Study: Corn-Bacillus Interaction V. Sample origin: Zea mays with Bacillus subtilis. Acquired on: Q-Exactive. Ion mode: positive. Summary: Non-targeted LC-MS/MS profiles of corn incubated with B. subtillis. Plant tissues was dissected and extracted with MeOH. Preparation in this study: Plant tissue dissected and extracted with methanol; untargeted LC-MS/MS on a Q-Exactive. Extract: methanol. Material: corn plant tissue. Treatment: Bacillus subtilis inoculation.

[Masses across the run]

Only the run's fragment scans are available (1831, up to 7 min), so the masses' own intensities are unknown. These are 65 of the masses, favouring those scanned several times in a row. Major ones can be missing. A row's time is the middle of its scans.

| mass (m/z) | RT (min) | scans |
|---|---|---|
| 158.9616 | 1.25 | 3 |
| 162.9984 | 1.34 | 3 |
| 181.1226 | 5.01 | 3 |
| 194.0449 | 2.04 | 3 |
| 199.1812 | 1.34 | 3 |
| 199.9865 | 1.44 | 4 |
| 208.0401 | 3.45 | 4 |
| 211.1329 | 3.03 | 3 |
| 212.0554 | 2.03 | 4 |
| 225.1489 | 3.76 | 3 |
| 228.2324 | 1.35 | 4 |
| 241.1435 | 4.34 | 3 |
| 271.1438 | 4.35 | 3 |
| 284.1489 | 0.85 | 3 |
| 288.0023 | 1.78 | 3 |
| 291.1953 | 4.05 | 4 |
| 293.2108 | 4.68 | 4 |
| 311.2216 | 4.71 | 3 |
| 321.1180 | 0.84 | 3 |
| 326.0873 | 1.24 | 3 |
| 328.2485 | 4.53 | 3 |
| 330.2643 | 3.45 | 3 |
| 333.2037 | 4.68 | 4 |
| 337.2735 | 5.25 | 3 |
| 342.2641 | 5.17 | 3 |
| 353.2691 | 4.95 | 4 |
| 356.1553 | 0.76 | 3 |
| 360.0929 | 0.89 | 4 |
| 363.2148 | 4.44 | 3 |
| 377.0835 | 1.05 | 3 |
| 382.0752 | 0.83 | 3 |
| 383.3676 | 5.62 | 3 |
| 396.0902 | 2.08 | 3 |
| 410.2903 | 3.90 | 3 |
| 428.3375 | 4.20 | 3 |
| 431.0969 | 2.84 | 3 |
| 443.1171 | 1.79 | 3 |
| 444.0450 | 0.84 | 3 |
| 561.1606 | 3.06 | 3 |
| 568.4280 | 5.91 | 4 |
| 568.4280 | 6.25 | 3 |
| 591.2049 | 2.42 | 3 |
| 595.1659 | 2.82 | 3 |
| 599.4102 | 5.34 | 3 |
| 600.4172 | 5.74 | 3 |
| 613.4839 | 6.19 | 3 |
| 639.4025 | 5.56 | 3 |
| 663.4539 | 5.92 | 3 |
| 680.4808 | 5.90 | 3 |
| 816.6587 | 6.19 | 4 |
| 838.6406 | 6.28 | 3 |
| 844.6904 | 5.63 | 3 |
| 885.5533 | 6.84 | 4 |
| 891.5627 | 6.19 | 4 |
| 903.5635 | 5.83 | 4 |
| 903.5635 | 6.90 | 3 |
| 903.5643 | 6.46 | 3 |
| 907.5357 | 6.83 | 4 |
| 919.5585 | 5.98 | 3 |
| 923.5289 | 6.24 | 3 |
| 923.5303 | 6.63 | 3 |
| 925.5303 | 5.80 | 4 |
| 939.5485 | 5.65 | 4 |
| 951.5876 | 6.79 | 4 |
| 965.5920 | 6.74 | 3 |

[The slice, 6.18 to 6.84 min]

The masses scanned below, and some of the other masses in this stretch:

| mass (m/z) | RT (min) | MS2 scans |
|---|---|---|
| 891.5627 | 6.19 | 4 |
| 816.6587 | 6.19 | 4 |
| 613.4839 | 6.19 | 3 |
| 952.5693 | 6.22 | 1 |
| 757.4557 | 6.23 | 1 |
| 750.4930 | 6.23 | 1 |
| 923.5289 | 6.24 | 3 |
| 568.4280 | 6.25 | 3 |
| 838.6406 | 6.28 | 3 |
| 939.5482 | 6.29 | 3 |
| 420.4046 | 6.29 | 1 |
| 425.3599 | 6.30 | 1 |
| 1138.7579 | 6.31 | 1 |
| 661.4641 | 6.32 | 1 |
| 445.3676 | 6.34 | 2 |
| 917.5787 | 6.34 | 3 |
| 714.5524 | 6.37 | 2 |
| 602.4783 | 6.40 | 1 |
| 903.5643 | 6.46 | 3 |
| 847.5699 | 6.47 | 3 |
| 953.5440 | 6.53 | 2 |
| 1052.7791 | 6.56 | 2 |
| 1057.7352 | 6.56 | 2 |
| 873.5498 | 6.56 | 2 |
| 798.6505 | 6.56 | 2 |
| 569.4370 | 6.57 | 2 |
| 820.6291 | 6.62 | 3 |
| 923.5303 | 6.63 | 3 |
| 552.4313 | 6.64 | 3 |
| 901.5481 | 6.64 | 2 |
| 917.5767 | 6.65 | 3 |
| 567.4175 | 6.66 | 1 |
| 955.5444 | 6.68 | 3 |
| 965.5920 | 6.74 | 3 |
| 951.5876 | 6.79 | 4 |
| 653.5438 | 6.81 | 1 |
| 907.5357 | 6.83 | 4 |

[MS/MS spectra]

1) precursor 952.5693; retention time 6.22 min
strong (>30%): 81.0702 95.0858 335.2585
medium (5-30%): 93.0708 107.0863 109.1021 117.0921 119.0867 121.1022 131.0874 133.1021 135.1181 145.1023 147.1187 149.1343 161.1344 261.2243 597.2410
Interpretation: Fragments with one fitting formula: 107.0863 C8H11+, 95.0858 C7H11+, 81.0702 C6H9+. No confident formula. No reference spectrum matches.

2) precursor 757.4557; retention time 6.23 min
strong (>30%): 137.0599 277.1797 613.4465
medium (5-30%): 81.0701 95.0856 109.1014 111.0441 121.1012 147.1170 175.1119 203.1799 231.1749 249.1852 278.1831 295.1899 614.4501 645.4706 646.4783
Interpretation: Fragments with one fitting formula: 147.1170 C11H15+, 121.1012 C9H13+, 111.0441 C6H7O2+, 109.1014 C8H13+, 95.0856 C7H11+, 81.0701 C6H9+. No confident formula. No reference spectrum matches.

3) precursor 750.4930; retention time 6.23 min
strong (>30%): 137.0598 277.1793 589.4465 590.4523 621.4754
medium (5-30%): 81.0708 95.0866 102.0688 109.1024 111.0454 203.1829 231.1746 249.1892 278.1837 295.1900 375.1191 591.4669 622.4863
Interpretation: No confident formula. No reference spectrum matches.

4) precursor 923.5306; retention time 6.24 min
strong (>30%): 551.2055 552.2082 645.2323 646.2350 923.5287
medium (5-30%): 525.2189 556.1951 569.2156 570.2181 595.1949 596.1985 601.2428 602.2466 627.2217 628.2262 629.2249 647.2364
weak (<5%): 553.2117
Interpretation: C55H72N4NaO7+; most likely C55H72N4O7 as [M+Na]+. No structure assigned. Class: Tetrapyrroles and derivatives. Another ion of the same compound would help confirm this.
Peak formulas, by exact mass:
m/z 525.2189 C35H29N2O3+
m/z 569.2156 C33H30N4NaO4+
m/z 595.1949 C34H28N4NaO5+
m/z 627.2217 C35H32N4NaO6+
m/z 629.2249 C36H34N2NaO7+
m/z 923.5287 precursor

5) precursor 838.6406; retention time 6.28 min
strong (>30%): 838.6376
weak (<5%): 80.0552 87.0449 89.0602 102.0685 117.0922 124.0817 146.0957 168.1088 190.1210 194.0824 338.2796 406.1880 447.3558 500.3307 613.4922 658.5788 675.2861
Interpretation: A weak lead: HexCer 40:1;O4, C46H89NO10, [M+Na]+. Another ion of the same compound would help confirm this.
Peak formulas, by exact mass:
m/z 87.0449 C4H7O2+
m/z 146.0957 C10H12N+
m/z 190.1210 C10H17NNaO+
m/z 838.6376 precursor

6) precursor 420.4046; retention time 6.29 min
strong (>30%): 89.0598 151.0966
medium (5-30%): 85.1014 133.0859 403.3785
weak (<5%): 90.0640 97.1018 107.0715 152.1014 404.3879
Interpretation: Tentatively 2-[2-(2-octadecoxyethoxy)ethoxy]ethanol, CCCCCCCCCCCCCCCCCCOCCOCCOCCO or a related isomer (C24H50O4, [M+NH4]+).
Peak formulas, by exact mass:
m/z 85.1014 C6H13+
m/z 151.0966 C6H15O4+
m/z 403.3785 C24H51O4+

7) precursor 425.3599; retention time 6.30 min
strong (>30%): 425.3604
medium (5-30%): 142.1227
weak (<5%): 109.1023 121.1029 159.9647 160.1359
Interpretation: Comes out with scan 6, and the two masses fit one molecule, C24H50O4, as [M+NH4]+ there and [M+Na]+ here. The ion is then C24H50NaO4+.

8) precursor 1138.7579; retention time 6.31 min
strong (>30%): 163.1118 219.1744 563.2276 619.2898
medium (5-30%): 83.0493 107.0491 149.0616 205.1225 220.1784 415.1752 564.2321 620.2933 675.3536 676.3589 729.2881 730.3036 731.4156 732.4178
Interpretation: Ion formula probably C69H104NO12+.
Structure candidates for C69H100O12 [M+NH4]+, most likely first:
CC(C)(C)c1cc(CCC(=O)OC(OC(=O)CCc2cc(C(C)(C)C)c(O)c(C(C)(C)C)c2)(OC(=O)CCc2cc(C(C)(C)C)c(O)c(C(C)(C)C)c2)OC(=O)CCc2cc(C(C)(C)C)c(O)c(C(C)(C)C)c2)cc(C(C)(C)C)c1O: 0.11
CC(C)(C)c1cc(CCC(=O)OCC(COC(=O)CCc2cc(C(C)(C)C)c(O)c(C(C)(C)C)c2)(COC(=O)CCc2cc(C(C)(C)C)c(O)c(C(C)(C)C)c2)COC(=O)CCc2cc(C(C)(C)C)c(O)c(C(C)(C)C)c2)ccc1O: 0.09
something else: 0.80
Peak formulas, by exact mass:
m/z 83.0493 C5H7O+
m/z 107.0491 C7H7O+
m/z 163.1118 C11H15O+
m/z 205.1225 C13H17O2+
m/z 219.1744 C15H23O+
m/z 415.1752 C23H27O7+
m/z 675.3536 C40H51O9+
m/z 676.3589 C40H52O9+•
m/z 729.2881 C41H45O12+
m/z 731.4156 C44H59O9+

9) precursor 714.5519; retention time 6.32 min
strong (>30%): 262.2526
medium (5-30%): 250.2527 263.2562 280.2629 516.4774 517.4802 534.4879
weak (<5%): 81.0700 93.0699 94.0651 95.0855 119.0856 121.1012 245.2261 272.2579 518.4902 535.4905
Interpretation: A weak lead: HexCer 34:2;O3, C40H75NO9, [M+H]+.
Peak formulas, by exact mass:
m/z 81.0700 C6H9+
m/z 94.0651 C6H8N+
m/z 121.1012 C9H13+
m/z 245.2261 C18H29+
m/z 250.2527 C17H32N+
m/z 262.2526 C18H32N+
m/z 272.2579 C16H34NO2+
m/z 280.2629 C18H34NO+
m/z 516.4774 C34H62NO2+
m/z 534.4879 C34H64NO3+

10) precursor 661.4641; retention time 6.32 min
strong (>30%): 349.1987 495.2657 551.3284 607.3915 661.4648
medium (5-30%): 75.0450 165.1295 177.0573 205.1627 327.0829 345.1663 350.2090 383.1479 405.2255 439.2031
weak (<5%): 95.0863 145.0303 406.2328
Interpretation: Ion formula probably C37H66NaO8+. Some main peaks are unassigned, so the spectrum may be mixed.

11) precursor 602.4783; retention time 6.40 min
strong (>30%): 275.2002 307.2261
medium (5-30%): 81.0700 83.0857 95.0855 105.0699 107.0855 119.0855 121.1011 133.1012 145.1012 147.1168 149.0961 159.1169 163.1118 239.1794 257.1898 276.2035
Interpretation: Ion formula probably C37H64NO5+.
Peak formulas, by exact mass:
m/z 81.0700 C6H9+
m/z 83.0857 C6H11+
m/z 95.0855 C7H11+
m/z 105.0699 C8H9+
m/z 107.0855 C8H11+
m/z 119.0855 C9H11+
m/z 121.1011 C9H13+
m/z 133.1012 C10H13+
m/z 145.1012 C11H13+
m/z 147.1168 C11H15+
m/z 149.0961 C10H13O+
m/z 159.1169 C12H15+
m/z 163.1118 C11H15O+
m/z 239.1794 C18H23+
m/z 257.1898 C18H25O+
m/z 275.2002 C18H27O2+
m/z 307.2261 C19H31O3+

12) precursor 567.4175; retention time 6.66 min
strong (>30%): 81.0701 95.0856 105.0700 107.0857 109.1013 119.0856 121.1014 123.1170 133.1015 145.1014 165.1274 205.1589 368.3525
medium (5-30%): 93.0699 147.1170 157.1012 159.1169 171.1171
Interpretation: Ion formula C40H55O2+; adduct and structure open. Class: Prenol lipids.
Peak formulas, by exact mass:
m/z 81.0701 C6H9+
m/z 93.0699 C7H9+
m/z 95.0856 C7H11+
m/z 105.0700 C8H9+
m/z 107.0857 C8H11+
m/z 109.1013 C8H13+
m/z 119.0856 C9H11+
m/z 121.1014 C9H13+
m/z 123.1170 C9H15+
m/z 133.1015 C10H13+
m/z 145.1014 C11H13+
m/z 147.1170 C11H15+
m/z 157.1012 C12H13+
m/z 159.1169 C12H15+
m/z 165.1274 C11H17O+
m/z 171.1171 C13H15+
m/z 205.1589 C14H21O+

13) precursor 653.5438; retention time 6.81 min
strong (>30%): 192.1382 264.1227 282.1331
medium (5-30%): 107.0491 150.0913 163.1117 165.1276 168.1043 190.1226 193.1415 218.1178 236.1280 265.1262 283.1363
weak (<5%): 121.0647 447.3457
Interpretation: Fragments with one fitting formula: 165.1276 C11H17O+, 163.1117 C11H15O+, 150.0913 C9H12NO+, 107.0491 C7H7O+. No confident formula. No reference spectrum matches.

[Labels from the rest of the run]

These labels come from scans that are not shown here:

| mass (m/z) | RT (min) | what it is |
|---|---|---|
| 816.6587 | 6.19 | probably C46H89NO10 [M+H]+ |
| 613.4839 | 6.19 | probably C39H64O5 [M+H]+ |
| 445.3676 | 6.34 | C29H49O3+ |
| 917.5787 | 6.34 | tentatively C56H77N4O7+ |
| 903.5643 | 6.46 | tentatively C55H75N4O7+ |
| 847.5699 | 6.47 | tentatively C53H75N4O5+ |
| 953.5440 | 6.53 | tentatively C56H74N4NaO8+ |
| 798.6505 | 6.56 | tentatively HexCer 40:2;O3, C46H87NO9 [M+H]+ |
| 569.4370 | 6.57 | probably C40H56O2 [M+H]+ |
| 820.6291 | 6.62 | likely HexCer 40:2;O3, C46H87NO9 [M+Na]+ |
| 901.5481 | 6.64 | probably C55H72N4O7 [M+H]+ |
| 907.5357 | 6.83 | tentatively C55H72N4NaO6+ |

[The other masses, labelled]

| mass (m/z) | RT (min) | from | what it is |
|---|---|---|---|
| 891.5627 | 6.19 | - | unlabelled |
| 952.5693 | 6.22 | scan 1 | unlabelled |
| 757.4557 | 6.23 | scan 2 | unlabelled |
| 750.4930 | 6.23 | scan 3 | unlabelled |
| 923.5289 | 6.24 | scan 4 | probably C55H72N4O7 [M+Na]+ |
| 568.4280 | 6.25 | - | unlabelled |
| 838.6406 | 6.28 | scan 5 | tentatively HexCer 40:1;O4, C46H89NO10 [M+Na]+ |
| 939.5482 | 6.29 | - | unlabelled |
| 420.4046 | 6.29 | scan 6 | tentatively 2-[2-(2-octadecoxyethoxy)ethoxy]ethanol or an isomer, C24H50O4 [M+NH4]+, usually a lab contaminant |
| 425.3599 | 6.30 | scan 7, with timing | probably [M+Na]+ of the molecule that gives 420.4046 (tentatively 2-[2-(2-octadecoxyethoxy)ethoxy]ethanol or an isomer), usually a lab contaminant |
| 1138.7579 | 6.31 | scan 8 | tentatively C69H104NO12+ |
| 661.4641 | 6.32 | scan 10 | tentatively C37H66NaO8+ (the spectrum may be mixed) |
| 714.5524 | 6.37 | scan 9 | tentatively HexCer 34:2;O3, C40H75NO9 [M+H]+ |
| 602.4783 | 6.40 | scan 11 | tentatively C37H64NO5+ |
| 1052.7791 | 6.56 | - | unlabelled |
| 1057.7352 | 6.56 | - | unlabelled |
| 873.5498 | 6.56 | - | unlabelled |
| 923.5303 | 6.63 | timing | probably [M+Na]+ of the molecule that gives 901.5481 (C55H72N4O7) |
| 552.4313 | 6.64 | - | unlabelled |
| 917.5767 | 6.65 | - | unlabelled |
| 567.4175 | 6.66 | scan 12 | C40H55O2+ |
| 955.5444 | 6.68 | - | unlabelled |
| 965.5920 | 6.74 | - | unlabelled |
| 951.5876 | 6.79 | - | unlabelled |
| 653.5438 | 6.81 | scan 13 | unlabelled |

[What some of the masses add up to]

- At 6.29 min, 2 masses probably come from one molecule, tentatively 2-[2-(2-octadecoxyethoxy)ethoxy]ethanol or an isomer (C24H50O4), usually a lab contaminant: 420.4046 [M+NH4]+ and 425.3599 [M+Na]+.
- At 6.64 min, 2 masses probably come from one molecule, C55H72N4O7: 901.5481 [M+H]+ and 923.5303 [M+Na]+.